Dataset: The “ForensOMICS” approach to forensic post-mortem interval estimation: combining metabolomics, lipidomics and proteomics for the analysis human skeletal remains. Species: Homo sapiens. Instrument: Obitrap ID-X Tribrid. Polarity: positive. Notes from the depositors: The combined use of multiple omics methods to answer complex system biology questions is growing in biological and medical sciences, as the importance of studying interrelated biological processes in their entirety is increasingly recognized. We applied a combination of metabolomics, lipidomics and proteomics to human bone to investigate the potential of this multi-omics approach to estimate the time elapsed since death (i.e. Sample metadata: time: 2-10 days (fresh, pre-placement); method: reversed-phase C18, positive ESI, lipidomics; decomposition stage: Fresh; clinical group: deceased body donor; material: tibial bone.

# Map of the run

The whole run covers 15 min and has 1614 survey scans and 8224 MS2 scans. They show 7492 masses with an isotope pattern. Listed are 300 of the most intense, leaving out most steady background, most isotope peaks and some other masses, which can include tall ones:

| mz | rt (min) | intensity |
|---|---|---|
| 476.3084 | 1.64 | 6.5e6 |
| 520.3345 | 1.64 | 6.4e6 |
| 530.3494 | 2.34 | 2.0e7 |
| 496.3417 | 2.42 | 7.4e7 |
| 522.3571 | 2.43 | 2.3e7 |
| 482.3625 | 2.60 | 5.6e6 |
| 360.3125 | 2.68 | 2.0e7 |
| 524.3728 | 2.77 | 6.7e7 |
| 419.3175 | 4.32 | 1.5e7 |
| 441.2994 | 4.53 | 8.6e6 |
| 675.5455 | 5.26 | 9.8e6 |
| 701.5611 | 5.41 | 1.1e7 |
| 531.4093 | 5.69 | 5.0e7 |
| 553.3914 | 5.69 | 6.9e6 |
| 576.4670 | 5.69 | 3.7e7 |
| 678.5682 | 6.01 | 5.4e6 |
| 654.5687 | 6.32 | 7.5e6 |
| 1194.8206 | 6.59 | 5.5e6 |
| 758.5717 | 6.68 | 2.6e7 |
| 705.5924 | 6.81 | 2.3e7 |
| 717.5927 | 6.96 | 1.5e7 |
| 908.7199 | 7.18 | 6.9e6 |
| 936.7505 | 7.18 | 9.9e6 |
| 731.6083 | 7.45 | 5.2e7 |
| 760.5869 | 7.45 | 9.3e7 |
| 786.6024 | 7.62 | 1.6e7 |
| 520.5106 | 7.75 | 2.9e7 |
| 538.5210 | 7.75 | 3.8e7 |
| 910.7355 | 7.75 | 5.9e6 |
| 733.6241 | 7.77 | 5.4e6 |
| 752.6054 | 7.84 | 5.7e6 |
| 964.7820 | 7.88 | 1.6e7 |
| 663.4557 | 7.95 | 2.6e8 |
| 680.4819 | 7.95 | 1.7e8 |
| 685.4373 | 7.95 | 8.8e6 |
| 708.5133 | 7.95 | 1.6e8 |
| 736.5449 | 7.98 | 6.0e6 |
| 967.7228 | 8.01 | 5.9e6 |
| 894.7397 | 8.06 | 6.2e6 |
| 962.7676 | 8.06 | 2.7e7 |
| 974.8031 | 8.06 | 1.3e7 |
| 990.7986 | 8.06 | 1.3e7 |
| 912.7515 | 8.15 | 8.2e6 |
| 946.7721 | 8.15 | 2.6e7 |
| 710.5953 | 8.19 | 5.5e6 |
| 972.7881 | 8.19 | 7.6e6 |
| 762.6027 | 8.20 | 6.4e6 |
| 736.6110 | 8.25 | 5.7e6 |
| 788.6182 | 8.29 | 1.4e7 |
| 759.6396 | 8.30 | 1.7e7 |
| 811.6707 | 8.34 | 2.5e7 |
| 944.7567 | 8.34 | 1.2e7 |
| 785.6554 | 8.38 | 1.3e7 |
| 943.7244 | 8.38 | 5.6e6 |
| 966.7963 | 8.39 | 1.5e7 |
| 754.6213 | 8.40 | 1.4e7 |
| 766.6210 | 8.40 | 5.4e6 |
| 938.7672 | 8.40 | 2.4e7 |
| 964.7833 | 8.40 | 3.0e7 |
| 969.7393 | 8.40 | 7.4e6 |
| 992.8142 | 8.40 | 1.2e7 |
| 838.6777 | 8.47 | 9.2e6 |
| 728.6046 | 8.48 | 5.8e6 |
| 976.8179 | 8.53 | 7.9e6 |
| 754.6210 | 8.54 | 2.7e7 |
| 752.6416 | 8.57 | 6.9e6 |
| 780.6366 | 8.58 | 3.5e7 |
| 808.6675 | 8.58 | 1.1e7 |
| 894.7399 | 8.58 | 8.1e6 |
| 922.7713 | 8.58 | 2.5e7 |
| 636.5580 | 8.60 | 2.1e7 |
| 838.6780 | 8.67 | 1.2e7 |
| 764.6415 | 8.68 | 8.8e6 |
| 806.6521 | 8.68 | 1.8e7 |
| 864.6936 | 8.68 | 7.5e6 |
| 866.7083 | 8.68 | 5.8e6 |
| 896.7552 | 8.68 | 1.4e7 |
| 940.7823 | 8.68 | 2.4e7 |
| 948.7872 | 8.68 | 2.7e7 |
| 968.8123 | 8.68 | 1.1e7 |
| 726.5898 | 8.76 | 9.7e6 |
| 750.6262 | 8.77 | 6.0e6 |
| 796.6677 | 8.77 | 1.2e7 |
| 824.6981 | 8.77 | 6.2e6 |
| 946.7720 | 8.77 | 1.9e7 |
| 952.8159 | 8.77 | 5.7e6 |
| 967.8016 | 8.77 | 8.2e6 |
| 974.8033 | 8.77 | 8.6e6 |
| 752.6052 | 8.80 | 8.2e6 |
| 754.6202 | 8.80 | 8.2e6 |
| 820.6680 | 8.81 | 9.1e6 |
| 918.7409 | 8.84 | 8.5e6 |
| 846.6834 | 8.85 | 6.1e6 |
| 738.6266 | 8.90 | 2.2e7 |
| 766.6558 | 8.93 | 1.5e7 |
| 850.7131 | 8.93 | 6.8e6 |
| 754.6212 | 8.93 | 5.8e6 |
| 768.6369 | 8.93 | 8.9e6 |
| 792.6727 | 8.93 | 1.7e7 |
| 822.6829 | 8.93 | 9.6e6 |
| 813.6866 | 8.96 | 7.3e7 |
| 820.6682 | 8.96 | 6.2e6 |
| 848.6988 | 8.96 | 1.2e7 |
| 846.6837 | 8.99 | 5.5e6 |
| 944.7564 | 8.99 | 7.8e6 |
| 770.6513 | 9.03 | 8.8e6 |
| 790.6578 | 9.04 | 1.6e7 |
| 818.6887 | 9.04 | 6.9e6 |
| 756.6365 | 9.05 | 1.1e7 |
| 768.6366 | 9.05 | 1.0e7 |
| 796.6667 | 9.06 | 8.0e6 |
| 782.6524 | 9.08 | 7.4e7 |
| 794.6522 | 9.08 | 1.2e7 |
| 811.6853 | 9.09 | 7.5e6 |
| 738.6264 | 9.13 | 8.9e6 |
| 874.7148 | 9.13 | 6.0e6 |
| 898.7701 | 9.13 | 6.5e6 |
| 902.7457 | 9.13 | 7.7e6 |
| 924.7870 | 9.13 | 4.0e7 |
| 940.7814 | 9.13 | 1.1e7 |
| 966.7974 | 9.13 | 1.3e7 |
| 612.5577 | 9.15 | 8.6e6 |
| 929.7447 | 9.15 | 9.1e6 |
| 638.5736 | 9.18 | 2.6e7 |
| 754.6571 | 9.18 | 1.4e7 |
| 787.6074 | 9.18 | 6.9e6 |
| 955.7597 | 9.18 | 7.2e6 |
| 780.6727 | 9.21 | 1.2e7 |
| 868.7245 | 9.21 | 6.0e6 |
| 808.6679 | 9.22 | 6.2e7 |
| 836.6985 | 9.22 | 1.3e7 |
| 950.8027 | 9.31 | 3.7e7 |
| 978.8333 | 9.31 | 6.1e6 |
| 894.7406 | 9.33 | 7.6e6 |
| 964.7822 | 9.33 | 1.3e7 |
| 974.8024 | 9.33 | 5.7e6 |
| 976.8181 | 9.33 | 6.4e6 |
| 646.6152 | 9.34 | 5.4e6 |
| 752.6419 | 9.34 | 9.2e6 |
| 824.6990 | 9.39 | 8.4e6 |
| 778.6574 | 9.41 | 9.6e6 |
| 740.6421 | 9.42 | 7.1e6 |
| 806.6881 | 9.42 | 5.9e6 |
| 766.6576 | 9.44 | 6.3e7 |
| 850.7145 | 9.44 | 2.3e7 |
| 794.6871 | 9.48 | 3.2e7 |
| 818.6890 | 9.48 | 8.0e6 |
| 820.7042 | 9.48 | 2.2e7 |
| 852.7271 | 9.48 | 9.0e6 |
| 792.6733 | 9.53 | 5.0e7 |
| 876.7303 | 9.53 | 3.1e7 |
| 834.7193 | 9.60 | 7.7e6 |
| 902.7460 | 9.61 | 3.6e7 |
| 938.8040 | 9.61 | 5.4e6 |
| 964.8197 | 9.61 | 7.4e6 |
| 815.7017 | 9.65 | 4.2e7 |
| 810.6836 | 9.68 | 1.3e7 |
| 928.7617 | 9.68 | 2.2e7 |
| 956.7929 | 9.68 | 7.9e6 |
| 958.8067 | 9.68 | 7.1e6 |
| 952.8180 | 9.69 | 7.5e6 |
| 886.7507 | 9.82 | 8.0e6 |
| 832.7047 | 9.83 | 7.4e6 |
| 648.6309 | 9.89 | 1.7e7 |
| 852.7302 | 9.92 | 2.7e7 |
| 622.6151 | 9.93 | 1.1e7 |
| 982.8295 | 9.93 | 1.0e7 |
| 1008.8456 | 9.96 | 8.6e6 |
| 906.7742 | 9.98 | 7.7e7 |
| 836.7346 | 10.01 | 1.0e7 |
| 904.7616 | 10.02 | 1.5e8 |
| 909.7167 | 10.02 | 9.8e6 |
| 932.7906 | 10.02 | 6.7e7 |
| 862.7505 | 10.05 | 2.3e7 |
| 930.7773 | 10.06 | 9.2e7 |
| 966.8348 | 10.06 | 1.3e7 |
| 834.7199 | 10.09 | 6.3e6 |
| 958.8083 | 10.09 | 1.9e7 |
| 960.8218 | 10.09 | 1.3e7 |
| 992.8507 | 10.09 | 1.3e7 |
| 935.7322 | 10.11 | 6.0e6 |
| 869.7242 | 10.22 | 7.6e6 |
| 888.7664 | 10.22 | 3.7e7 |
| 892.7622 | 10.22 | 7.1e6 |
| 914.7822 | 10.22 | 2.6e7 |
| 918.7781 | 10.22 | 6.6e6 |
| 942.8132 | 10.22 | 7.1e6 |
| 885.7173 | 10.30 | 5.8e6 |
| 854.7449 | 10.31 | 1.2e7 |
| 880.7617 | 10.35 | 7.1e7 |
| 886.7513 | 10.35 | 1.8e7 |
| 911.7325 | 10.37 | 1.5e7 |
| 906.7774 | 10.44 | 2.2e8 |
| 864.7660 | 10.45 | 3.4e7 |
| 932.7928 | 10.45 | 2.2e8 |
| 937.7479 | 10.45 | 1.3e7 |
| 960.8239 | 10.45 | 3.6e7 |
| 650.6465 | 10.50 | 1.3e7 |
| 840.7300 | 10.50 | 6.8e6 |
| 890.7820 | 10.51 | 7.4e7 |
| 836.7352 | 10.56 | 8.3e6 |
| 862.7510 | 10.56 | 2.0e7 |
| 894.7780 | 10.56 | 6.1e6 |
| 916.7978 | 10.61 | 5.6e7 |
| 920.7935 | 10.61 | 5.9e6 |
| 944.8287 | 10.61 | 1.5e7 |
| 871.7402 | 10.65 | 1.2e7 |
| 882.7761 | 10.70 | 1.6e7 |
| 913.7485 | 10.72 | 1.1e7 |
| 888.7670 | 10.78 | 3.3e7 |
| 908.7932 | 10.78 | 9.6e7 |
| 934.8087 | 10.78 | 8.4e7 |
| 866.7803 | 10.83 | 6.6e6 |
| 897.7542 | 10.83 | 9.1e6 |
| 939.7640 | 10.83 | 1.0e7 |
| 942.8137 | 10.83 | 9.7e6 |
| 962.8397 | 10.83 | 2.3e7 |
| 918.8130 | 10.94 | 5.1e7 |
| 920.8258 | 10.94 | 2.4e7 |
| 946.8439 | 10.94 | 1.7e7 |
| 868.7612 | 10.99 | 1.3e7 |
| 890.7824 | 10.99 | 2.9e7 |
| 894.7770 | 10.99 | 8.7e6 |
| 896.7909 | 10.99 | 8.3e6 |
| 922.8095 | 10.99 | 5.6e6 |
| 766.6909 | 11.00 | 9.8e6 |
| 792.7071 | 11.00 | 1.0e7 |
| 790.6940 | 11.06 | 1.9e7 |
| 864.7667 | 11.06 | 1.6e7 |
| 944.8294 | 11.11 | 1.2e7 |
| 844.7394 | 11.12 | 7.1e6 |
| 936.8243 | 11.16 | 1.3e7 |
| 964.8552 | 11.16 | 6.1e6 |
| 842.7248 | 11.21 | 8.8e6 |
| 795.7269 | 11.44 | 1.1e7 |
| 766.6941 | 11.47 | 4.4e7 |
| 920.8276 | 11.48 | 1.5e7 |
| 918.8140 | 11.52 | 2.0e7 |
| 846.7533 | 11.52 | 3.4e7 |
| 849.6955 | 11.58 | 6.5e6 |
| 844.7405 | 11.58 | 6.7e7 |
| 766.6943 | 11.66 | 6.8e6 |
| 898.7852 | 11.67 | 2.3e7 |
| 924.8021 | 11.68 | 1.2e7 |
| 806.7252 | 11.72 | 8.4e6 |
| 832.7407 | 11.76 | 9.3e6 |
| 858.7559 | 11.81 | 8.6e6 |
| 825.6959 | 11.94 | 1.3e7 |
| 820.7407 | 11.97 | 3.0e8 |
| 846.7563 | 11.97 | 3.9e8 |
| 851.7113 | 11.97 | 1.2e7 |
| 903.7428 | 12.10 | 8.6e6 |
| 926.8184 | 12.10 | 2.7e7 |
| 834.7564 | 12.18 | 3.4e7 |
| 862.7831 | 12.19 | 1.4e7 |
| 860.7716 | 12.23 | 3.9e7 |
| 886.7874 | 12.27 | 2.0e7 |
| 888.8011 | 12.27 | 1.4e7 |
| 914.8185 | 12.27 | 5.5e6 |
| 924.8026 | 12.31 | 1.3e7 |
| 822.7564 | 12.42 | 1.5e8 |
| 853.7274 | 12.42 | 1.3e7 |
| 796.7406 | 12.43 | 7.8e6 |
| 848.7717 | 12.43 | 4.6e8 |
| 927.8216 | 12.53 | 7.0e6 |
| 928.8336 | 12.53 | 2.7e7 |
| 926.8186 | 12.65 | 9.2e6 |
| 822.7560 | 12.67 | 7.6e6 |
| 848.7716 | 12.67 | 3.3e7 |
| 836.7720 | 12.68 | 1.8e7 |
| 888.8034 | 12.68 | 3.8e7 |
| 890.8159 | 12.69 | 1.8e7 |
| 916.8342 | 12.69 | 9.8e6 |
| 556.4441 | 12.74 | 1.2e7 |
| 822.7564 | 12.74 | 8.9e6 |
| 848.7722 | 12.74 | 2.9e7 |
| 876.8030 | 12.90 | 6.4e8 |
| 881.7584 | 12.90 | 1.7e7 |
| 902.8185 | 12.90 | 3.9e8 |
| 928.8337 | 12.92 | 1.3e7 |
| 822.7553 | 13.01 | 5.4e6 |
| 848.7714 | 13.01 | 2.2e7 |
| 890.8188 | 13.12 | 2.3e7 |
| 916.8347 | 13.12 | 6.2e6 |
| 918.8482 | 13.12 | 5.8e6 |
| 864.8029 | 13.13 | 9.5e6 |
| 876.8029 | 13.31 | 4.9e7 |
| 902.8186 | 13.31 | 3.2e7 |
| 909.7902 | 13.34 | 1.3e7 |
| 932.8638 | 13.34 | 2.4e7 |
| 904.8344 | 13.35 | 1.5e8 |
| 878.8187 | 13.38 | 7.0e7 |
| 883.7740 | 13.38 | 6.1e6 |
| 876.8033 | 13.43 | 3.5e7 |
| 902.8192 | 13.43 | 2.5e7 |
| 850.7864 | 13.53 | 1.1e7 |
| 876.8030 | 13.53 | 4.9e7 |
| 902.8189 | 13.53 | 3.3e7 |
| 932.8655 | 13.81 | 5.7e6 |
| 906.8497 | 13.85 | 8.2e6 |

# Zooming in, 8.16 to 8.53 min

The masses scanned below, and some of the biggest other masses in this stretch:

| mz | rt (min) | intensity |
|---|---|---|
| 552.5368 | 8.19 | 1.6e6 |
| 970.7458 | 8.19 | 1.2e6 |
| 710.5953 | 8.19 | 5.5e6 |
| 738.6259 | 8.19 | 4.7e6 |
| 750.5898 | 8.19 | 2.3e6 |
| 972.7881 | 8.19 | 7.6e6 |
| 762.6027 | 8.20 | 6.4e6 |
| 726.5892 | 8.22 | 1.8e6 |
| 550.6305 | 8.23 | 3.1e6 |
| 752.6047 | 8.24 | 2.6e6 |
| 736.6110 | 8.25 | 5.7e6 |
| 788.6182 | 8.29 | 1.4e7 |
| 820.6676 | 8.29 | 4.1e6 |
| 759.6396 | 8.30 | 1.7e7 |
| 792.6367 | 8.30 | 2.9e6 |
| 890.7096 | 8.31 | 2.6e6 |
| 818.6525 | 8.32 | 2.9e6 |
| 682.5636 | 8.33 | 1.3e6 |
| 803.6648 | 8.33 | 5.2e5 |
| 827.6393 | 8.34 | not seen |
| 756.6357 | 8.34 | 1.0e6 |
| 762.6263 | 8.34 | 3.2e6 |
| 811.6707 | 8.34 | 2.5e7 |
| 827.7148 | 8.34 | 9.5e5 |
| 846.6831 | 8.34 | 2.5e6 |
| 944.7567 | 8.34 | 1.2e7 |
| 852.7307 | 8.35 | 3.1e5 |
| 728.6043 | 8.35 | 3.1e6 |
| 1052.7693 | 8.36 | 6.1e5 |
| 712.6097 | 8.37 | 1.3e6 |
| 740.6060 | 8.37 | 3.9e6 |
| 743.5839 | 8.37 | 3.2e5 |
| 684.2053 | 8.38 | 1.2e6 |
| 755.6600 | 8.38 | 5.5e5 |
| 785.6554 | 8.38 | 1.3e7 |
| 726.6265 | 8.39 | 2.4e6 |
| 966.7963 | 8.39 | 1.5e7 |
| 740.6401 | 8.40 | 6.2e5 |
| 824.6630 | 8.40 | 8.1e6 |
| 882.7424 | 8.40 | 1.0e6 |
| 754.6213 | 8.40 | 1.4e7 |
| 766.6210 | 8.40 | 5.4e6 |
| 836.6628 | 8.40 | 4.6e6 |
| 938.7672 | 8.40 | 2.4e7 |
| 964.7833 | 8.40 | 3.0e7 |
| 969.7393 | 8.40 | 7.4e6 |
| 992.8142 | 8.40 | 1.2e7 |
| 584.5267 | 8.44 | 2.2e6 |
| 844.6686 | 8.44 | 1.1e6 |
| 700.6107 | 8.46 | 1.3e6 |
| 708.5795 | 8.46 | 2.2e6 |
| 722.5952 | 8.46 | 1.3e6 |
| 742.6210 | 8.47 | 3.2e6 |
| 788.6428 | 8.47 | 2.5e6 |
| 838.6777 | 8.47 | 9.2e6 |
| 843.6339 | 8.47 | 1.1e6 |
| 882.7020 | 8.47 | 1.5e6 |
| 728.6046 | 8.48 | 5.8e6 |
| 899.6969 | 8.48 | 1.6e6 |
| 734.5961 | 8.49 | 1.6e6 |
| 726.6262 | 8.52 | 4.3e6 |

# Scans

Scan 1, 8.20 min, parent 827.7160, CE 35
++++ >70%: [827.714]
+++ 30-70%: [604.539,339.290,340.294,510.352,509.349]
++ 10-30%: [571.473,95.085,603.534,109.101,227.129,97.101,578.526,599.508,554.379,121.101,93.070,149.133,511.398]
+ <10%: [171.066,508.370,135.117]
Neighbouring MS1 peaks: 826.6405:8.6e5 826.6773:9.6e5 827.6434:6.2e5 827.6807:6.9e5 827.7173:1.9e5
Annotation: Fragments with one fitting formula: 149.133 C11H17+, 135.117 C10H15+, 121.101 C9H13+, 109.101 C8H13+, 97.101 C7H13+, 95.085 C7H11+, 93.070 C7H9+. Formula: undetermined. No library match. The spectrum may be mixed.

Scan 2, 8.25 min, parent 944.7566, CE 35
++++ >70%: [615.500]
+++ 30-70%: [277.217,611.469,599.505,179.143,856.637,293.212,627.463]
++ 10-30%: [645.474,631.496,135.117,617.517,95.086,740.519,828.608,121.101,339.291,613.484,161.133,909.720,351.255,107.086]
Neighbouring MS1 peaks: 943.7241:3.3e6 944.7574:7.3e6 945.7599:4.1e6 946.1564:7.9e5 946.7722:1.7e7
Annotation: Tentative composition C57H102NO9+.
Peaks: m/z 95.086 C7H11+; m/z 107.086 C8H11+; m/z 121.101 C9H13+; m/z 135.117 C10H15+; m/z 161.133 C12H17+; m/z 179.143 C12H19O+; m/z 277.217 C18H29O2+; m/z 293.212 C18H29O3+; m/z 339.291 C21H39O3+; m/z 351.255 C24H33NO+•; m/z 599.505 C39H67O4+; m/z 611.469 C39H63O5+; m/z 613.484 C39H65O5+; m/z 615.500 C39H67O5+; m/z 617.517 C39H69O5+; m/z 627.463 C39H63O6+; m/z 631.496 C39H67O6+; m/z 645.474 C39H65O7+; m/z 909.720 C57H97O8+ (H2O + NH3 lost)

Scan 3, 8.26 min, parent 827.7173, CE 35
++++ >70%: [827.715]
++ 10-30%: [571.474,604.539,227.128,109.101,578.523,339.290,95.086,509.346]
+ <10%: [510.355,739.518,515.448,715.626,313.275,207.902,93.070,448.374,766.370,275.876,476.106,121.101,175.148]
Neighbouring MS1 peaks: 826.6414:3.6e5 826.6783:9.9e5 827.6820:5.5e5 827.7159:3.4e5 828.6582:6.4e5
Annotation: Fragments with one fitting formula: 121.101 C9H13+, 109.101 C8H13+, 95.086 C7H11+, 93.070 C7H9+. Formula: undetermined. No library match. The spectrum may be mixed.

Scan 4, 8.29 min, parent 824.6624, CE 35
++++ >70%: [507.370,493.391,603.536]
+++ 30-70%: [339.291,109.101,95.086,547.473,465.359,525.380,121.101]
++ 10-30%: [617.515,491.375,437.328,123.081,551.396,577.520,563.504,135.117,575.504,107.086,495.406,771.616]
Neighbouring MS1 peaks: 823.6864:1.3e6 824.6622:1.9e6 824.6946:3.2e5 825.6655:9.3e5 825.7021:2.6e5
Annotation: Tentative composition C48H90NO9+.
Peaks: m/z 95.086 C7H11+; m/z 107.086 C8H11+; m/z 109.101 C8H13+; m/z 121.101 C9H13+; m/z 123.081 C8H11O+; m/z 135.117 C10H15+; m/z 339.291 C21H39O3+; m/z 437.328 C26H45O5+; m/z 465.359 C28H49O5+; m/z 491.375 C30H51O5+; m/z 493.391 C30H53O5+; m/z 495.406 C30H55O5+; m/z 507.370 C30H51O6+; m/z 525.380 C30H53O7+; m/z 547.473 C35H63O4+; m/z 551.396 C32H55O7+; m/z 563.504 C36H67O4+; m/z 575.504 C37H67O4+; m/z 577.520 C37H69O4+; m/z 603.536 C39H71O4+; m/z 617.515 C39H69O5+; m/z 771.616 C48H83O7+ (2 H2O + NH3 lost)

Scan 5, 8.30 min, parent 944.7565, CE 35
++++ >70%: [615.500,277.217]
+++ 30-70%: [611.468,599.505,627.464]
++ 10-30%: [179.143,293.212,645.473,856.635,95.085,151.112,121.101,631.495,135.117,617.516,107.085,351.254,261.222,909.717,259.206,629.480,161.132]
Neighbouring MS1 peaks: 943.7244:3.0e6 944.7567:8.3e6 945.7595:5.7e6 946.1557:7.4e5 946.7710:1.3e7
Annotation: Ion C57H102NO9+, likely [M+NH4]+ of C57H98O9; structure open.
Peaks: m/z 95.085 C7H11+; m/z 107.085 C8H11+; m/z 121.101 C9H13+; m/z 135.117 C10H15+; m/z 151.112 C10H15O+; m/z 161.132 C12H17+; m/z 179.143 C12H19O+; m/z 259.206 C18H27O+; m/z 261.222 C18H29O+; m/z 277.217 C18H29O2+; m/z 293.212 C18H29O3+; m/z 351.254 C21H35O4+; m/z 599.505 C39H67O4+; m/z 611.468 C39H63O5+; m/z 615.500 C39H67O5+; m/z 617.516 C39H69O5+; m/z 627.464 C39H63O6+; m/z 629.480 C39H65O6+; m/z 631.495 C39H67O6+; m/z 645.473 C39H65O7+; m/z 909.717 C57H97O8+ (H2O + NH3 lost)

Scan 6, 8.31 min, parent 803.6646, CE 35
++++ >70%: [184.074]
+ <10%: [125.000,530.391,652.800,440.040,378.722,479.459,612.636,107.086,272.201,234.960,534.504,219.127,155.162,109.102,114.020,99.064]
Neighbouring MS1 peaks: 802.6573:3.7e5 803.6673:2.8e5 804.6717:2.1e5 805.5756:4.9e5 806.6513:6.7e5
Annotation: Ion C45H92N2O7P+, likely [M+H]+ of C45H91N2O7P; structure open.
Peaks: m/z 125.000 C2H6O4P+; m/z 184.074 C5H15NO4P+

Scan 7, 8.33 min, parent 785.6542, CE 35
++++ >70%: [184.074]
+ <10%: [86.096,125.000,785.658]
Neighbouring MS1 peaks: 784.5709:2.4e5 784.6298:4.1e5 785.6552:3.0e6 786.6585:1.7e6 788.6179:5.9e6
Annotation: Ion C45H90N2O6P+, likely [M+H]+ of C45H89N2O6P; structure open. Likely class: Sphingolipids.
Peaks: m/z 86.096 C5H12N+; m/z 125.000 C2H6O4P+; m/z 184.074 C5H15NO4P+; m/z 785.658 C45H90N2O6P+ precursor

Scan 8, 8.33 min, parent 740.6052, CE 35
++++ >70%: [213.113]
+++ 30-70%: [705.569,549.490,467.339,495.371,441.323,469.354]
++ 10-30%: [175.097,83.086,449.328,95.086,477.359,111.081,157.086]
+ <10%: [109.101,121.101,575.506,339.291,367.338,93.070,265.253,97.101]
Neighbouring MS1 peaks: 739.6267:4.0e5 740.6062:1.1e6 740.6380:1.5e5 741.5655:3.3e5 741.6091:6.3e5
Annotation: Tentative composition C43H82NO8+.
Peaks: m/z 83.086 C6H11+; m/z 93.070 C7H9+; m/z 95.086 C7H11+; m/z 97.101 C7H13+; m/z 109.101 C8H13+; m/z 111.081 C7H11O+; m/z 121.101 C9H13+; m/z 157.086 C8H13O3+; m/z 175.097 C8H15O4+; m/z 213.113 C11H17O4+; m/z 265.253 C18H33O+; m/z 339.291 C21H39O3+; m/z 367.338 C27H43+; m/z 441.323 C25H45O6+; m/z 467.339 C27H47O6+; m/z 469.354 C27H49O6+; m/z 495.371 C29H51O6+; m/z 549.490 C35H65O4+ (C8H17NO4 lost); m/z 575.506 C37H67O4+ (C6H15NO4 lost); m/z 705.569 C43H77O7+ (H2O + NH3 lost)

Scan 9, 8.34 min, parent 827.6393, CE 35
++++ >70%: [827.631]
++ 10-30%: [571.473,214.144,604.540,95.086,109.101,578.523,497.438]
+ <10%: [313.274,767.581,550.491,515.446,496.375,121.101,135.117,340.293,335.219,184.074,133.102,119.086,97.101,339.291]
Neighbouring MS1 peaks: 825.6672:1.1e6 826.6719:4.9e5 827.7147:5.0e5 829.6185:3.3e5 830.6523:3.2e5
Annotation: Fragments with one fitting formula: 135.117 C10H15+, 121.101 C9H13+, 119.086 C9H11+, 109.101 C8H13+, 97.101 C7H13+, 95.086 C7H11+. Formula: undetermined. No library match.

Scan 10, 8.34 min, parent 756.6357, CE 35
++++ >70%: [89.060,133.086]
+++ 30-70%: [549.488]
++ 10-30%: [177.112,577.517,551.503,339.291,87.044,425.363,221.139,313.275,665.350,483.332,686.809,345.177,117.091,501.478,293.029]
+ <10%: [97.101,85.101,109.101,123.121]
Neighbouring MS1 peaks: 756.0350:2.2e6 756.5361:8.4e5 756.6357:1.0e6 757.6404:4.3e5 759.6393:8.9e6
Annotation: Tentative composition C44H86NO8+. This scan alone may not settle the call. The spectrum may be mixed.
Peaks: m/z 85.101 C6H13+; m/z 87.044 C4H7O2+; m/z 97.101 C7H13+; m/z 109.101 C8H13+; m/z 117.091 C6H13O2+; m/z 313.275 C19H37O3+; m/z 339.291 C24H37N+•; m/z 345.177 C16H27NO7+•; m/z 425.363 C26H49O4+; m/z 549.488 C35H65O4+; m/z 551.503 C35H67O4+; m/z 577.517 C37H69O4+ (C7H17NO4 lost)

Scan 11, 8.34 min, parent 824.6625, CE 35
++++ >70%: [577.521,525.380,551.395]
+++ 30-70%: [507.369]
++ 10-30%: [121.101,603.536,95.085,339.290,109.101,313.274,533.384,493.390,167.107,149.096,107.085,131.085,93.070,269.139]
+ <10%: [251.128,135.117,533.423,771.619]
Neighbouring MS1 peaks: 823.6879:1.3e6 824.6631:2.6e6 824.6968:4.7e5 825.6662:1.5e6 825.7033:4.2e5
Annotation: Tentative composition C48H90NO9+.
Peaks: m/z 93.070 C7H9+; m/z 95.085 C7H11+; m/z 107.085 C8H11+; m/z 109.101 C8H13+; m/z 121.101 C9H13+; m/z 131.085 C10H11+; m/z 135.117 C10H15+; m/z 149.096 C10H13O+; m/z 167.107 C10H15O2+; m/z 251.128 C14H19O4+; m/z 269.139 C14H21O5+; m/z 313.274 C19H37O3+; m/z 339.290 C21H39O3+; m/z 493.390 C30H53O5+; m/z 507.369 C30H51O6+; m/z 525.380 C30H53O7+; m/z 551.395 C32H55O7+; m/z 577.521 C37H69O4+; m/z 603.536 C39H71O4+

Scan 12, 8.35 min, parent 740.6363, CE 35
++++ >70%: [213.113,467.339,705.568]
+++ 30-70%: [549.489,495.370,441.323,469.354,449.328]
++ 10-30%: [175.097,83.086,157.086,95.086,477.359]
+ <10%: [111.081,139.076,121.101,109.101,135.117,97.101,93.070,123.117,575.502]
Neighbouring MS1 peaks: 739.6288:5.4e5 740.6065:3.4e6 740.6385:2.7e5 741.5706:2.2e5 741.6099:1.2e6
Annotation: Fragments with one fitting formula: 157.086 C8H13O3+, 139.076 C8H11O2+, 111.081 C7H11O+, 95.086 C7H11+, 83.086 C6H11+. Formula: undetermined. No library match. The spectrum may be mixed.

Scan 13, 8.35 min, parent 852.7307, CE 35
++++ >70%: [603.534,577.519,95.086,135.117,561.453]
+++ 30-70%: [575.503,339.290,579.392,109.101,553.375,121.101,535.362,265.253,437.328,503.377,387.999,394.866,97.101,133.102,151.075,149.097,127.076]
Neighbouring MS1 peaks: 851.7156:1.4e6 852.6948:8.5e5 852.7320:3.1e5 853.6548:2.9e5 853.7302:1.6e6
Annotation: Fragments with one fitting formula: 135.117 C10H15+, 127.076 C7H11O2+, 121.101 C9H13+, 109.101 C8H13+, 97.101 C7H13+, 95.086 C7H11+. Formula: undetermined. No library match. The spectrum may be mixed.

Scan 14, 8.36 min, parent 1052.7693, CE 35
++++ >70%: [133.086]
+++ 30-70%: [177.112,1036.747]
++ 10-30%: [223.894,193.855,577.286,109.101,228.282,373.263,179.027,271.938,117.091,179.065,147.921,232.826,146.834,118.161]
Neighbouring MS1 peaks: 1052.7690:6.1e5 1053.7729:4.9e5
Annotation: Fragments with one fitting formula: 109.101 C8H13+. Formula: undetermined. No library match.

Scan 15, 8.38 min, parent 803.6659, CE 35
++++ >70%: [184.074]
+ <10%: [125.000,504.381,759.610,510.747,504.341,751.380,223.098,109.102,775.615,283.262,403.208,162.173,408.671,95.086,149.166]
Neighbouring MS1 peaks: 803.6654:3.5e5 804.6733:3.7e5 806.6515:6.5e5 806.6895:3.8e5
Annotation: Tentative composition C45H92N2O7P+.
Peaks: m/z 125.000 C2H6O4P+; m/z 184.074 C5H15NO4P+

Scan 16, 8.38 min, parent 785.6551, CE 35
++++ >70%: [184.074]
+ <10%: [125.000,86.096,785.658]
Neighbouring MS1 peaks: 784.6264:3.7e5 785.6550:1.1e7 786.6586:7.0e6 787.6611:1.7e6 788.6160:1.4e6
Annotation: [M+H]+ of SM 40:2;O2, C45H89N2O6P.
Peaks: m/z 86.096 C5H12N+; m/z 125.000 C2H6O4P+; m/z 184.074 C5H15NO4P+; m/z 785.658 C45H90N2O6P+ precursor

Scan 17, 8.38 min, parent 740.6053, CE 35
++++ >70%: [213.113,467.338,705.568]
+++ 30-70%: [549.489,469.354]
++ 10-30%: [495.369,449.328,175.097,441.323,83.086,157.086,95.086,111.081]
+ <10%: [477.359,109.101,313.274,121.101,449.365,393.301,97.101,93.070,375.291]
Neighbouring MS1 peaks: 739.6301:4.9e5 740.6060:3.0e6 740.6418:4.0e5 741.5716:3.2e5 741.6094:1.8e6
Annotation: Tentative composition C43H82NO8+.
Peaks: m/z 83.086 C6H11+; m/z 95.086 C7H11+; m/z 97.101 C7H13+; m/z 109.101 C8H13+; m/z 111.081 C7H11O+; m/z 121.101 C9H13+; m/z 157.086 C8H13O3+; m/z 175.097 C8H15O4+; m/z 213.113 C11H17O4+; m/z 313.274 C19H37O3+; m/z 393.301 C24H41O4+; m/z 441.323 C25H45O6+; m/z 449.365 C28H49O4+; m/z 467.338 C27H47O6+; m/z 469.354 C27H49O6+; m/z 495.369 C29H51O6+; m/z 549.489 C35H65O4+ (C8H17NO4 lost); m/z 705.568 C43H77O7+ (H2O + NH3 lost)

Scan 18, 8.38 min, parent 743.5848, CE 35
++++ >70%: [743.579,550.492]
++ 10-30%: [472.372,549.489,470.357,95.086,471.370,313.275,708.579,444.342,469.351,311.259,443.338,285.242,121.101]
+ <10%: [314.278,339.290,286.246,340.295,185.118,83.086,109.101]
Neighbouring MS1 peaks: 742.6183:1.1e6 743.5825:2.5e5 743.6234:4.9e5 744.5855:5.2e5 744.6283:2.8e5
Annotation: Fragments with one fitting formula: 121.101 C9H13+, 109.101 C8H13+, 95.086 C7H11+, 83.086 C6H11+. Formula: undetermined. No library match. The spectrum may be mixed.

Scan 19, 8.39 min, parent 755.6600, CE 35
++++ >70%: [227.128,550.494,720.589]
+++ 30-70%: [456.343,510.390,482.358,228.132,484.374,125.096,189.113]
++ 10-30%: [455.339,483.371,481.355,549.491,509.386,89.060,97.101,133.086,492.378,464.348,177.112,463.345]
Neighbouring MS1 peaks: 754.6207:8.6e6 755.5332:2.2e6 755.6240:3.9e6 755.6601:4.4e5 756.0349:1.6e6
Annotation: Fragments with one fitting formula: 125.096 C8H13O+, 97.101 C7H13+, 89.060 C4H9O2+. Commonly read as 89.060 (polyethylene glycol unit), though other structures fit. Formula: undetermined. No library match. The spectrum may be mixed.

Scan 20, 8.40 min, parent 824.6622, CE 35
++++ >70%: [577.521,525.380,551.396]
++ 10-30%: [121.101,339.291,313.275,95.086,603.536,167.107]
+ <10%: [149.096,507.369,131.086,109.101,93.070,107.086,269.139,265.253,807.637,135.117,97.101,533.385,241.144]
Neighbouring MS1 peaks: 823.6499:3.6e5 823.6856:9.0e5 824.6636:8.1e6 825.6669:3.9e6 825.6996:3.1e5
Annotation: Tentative composition C48H90NO9+.
Peaks: m/z 93.070 C7H9+; m/z 95.086 C7H11+; m/z 97.101 C7H13+; m/z 107.086 C8H11+; m/z 109.101 C8H13+; m/z 121.101 C9H13+; m/z 131.086 C10H11+; m/z 135.117 C10H15+; m/z 149.096 C10H13O+; m/z 167.107 C10H15O2+; m/z 265.253 C18H33O+; m/z 269.139 C14H21O5+; m/z 313.275 C19H37O3+; m/z 339.291 C21H39O3+; m/z 507.369 C30H51O6+; m/z 525.380 C30H53O7+; m/z 551.396 C32H55O7+; m/z 577.521 C37H69O4+; m/z 603.536 C39H71O4+; m/z 807.637 C48H87O9+ (NH3 lost)

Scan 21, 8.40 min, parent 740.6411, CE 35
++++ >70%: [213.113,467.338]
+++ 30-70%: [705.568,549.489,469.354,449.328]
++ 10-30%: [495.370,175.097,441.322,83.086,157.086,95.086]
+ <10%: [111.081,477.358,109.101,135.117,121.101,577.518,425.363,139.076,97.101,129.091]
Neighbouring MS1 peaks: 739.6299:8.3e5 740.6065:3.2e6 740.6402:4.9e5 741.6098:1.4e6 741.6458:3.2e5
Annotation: Ion formula C44H86NO7+; adduct and structure open. Likely class: Glycerolipids. This scan alone may not settle the call. The spectrum may be mixed.
Peaks: m/z 83.086 C6H11+; m/z 95.086 C7H11+; m/z 97.101 C7H13+; m/z 109.101 C8H13+; m/z 111.081 C7H11O+; m/z 121.101 C9H13+; m/z 135.117 C10H15+; m/z 139.076 C8H11O2+; m/z 157.086 C8H13O3+; m/z 175.097 C8H15O4+; m/z 213.113 C11H17O4+; m/z 425.363 C26H49O4+; m/z 441.322 C25H45O6+; m/z 469.354 C27H49O6+; m/z 549.489 C35H65O4+ (C9H21NO3 lost); m/z 577.518 C37H69O4+ (C7H17NO3 lost)

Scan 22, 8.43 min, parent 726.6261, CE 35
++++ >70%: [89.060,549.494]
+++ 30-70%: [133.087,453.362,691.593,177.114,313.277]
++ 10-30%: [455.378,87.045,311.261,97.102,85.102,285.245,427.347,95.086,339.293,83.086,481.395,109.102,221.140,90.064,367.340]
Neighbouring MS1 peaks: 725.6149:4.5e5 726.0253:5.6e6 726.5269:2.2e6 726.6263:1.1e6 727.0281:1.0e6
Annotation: Tentative composition C43H84NO7+. The spectrum may be mixed.

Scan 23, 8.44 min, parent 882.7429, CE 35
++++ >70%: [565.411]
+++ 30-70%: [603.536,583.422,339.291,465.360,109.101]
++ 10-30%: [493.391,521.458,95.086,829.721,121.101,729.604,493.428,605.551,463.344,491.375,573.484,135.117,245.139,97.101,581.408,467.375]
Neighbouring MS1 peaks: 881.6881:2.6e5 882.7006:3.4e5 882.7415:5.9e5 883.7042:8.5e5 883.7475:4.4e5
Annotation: Fragments with one fitting formula: 135.117 C10H15+, 121.101 C9H13+, 109.101 C8H13+, 97.101 C7H13+, 95.086 C7H11+. Formula: undetermined. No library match.

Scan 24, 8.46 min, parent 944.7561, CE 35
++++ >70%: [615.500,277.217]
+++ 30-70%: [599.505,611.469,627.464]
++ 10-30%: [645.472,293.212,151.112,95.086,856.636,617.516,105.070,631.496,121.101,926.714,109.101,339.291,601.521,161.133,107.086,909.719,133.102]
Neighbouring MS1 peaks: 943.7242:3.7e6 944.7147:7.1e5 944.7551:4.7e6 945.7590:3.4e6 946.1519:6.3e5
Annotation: Ion C57H102NO9+, likely [M+NH4]+ of C57H98O9; structure open.
Peaks: m/z 95.086 C7H11+; m/z 105.070 C8H9+; m/z 107.086 C8H11+; m/z 109.101 C8H13+; m/z 121.101 C9H13+; m/z 151.112 C10H15O+; m/z 161.133 C12H17+; m/z 277.217 C18H29O2+; m/z 293.212 C18H29O3+; m/z 339.291 C21H39O3+; m/z 599.505 C39H67O4+; m/z 601.521 C39H69O4+; m/z 611.469 C39H63O5+; m/z 615.500 C39H67O5+; m/z 617.516 C39H69O5+; m/z 627.464 C39H63O6+; m/z 631.496 C39H67O6+; m/z 645.472 C39H65O7+; m/z 909.719 C57H97O8+ (H2O + NH3 lost)

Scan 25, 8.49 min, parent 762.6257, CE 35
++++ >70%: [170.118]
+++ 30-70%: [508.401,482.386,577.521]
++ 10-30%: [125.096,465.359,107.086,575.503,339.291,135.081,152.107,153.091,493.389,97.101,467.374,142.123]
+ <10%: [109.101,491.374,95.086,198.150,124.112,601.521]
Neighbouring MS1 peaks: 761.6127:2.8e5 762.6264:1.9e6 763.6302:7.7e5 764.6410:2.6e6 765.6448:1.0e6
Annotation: Tentative composition C46H84NO7+.
Peaks: m/z 95.086 C7H11+; m/z 97.101 C7H13+; m/z 107.086 C8H11+; m/z 109.101 C8H13+; m/z 124.112 C8H14N+; m/z 125.096 C8H13O+; m/z 135.081 C9H11O+; m/z 142.123 C8H16NO+; m/z 152.107 C9H14NO+; m/z 153.091 C9H13O2+; m/z 170.118 C9H16NO2+; m/z 198.150 C11H20NO2+; m/z 339.291 C21H39O3+; m/z 465.359 C28H49O5+; m/z 467.374 C28H51O5+; m/z 482.386 C28H52NO5+; m/z 491.374 C30H51O5+; m/z 493.389 C30H53O5+; m/z 508.401 C30H54NO5+; m/z 575.503 C37H67O4+ (C9H17NO3 lost); m/z 577.521 C37H69O4+ (C9H15NO3 lost); m/z 601.521 C39H69O4+ (C7H15NO3 lost)

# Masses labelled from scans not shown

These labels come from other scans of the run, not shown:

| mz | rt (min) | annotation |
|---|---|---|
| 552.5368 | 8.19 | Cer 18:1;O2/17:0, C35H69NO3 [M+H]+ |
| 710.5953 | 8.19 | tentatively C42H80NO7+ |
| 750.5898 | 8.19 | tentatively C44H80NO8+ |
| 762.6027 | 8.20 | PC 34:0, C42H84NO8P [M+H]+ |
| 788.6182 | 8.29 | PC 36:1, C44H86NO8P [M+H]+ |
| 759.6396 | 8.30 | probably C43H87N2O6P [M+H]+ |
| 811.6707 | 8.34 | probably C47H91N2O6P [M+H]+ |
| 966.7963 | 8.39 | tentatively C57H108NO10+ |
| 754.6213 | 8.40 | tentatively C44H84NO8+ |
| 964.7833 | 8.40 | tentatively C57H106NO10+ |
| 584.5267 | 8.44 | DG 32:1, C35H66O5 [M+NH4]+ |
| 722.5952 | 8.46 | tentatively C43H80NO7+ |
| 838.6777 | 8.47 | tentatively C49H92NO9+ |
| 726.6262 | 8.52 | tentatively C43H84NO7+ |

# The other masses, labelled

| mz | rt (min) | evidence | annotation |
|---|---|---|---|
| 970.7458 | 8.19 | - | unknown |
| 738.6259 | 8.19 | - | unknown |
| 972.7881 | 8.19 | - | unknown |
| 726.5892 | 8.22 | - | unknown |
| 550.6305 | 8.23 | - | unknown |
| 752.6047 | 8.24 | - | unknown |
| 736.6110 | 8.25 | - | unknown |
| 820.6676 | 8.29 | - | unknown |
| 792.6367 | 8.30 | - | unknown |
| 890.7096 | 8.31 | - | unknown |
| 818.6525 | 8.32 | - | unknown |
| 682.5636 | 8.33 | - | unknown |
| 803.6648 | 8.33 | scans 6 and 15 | probably C45H91N2O7P [M+H]+ |
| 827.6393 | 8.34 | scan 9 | unknown |
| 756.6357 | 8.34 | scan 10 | tentatively C44H86NO8+ (the spectrum may be mixed) |
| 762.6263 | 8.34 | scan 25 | tentatively C46H84NO7+ |
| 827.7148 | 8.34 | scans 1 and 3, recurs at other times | unknown (perhaps background, or a peak's tail) |
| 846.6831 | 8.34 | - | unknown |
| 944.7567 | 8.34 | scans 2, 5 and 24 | probably C57H98O9 [M+NH4]+ |
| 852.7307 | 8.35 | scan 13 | unknown |
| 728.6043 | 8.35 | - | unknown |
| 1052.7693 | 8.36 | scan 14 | unknown |
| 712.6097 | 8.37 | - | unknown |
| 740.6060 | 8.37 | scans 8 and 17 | tentatively C43H82NO8+ |
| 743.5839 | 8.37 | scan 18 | unknown |
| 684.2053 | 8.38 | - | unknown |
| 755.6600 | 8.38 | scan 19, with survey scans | probably an isotope peak of 754.6560 |
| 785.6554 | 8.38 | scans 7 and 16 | SM 40:2;O2, C45H89N2O6P [M+H]+ |
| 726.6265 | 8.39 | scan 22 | tentatively C43H84NO7+ (the spectrum may be mixed) |
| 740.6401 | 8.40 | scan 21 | probably C44H86NO7+ (the spectrum may be mixed) |
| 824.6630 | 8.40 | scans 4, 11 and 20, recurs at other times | tentatively C48H90NO9+ (perhaps background, or a peak's tail) |
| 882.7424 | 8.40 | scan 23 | unknown |
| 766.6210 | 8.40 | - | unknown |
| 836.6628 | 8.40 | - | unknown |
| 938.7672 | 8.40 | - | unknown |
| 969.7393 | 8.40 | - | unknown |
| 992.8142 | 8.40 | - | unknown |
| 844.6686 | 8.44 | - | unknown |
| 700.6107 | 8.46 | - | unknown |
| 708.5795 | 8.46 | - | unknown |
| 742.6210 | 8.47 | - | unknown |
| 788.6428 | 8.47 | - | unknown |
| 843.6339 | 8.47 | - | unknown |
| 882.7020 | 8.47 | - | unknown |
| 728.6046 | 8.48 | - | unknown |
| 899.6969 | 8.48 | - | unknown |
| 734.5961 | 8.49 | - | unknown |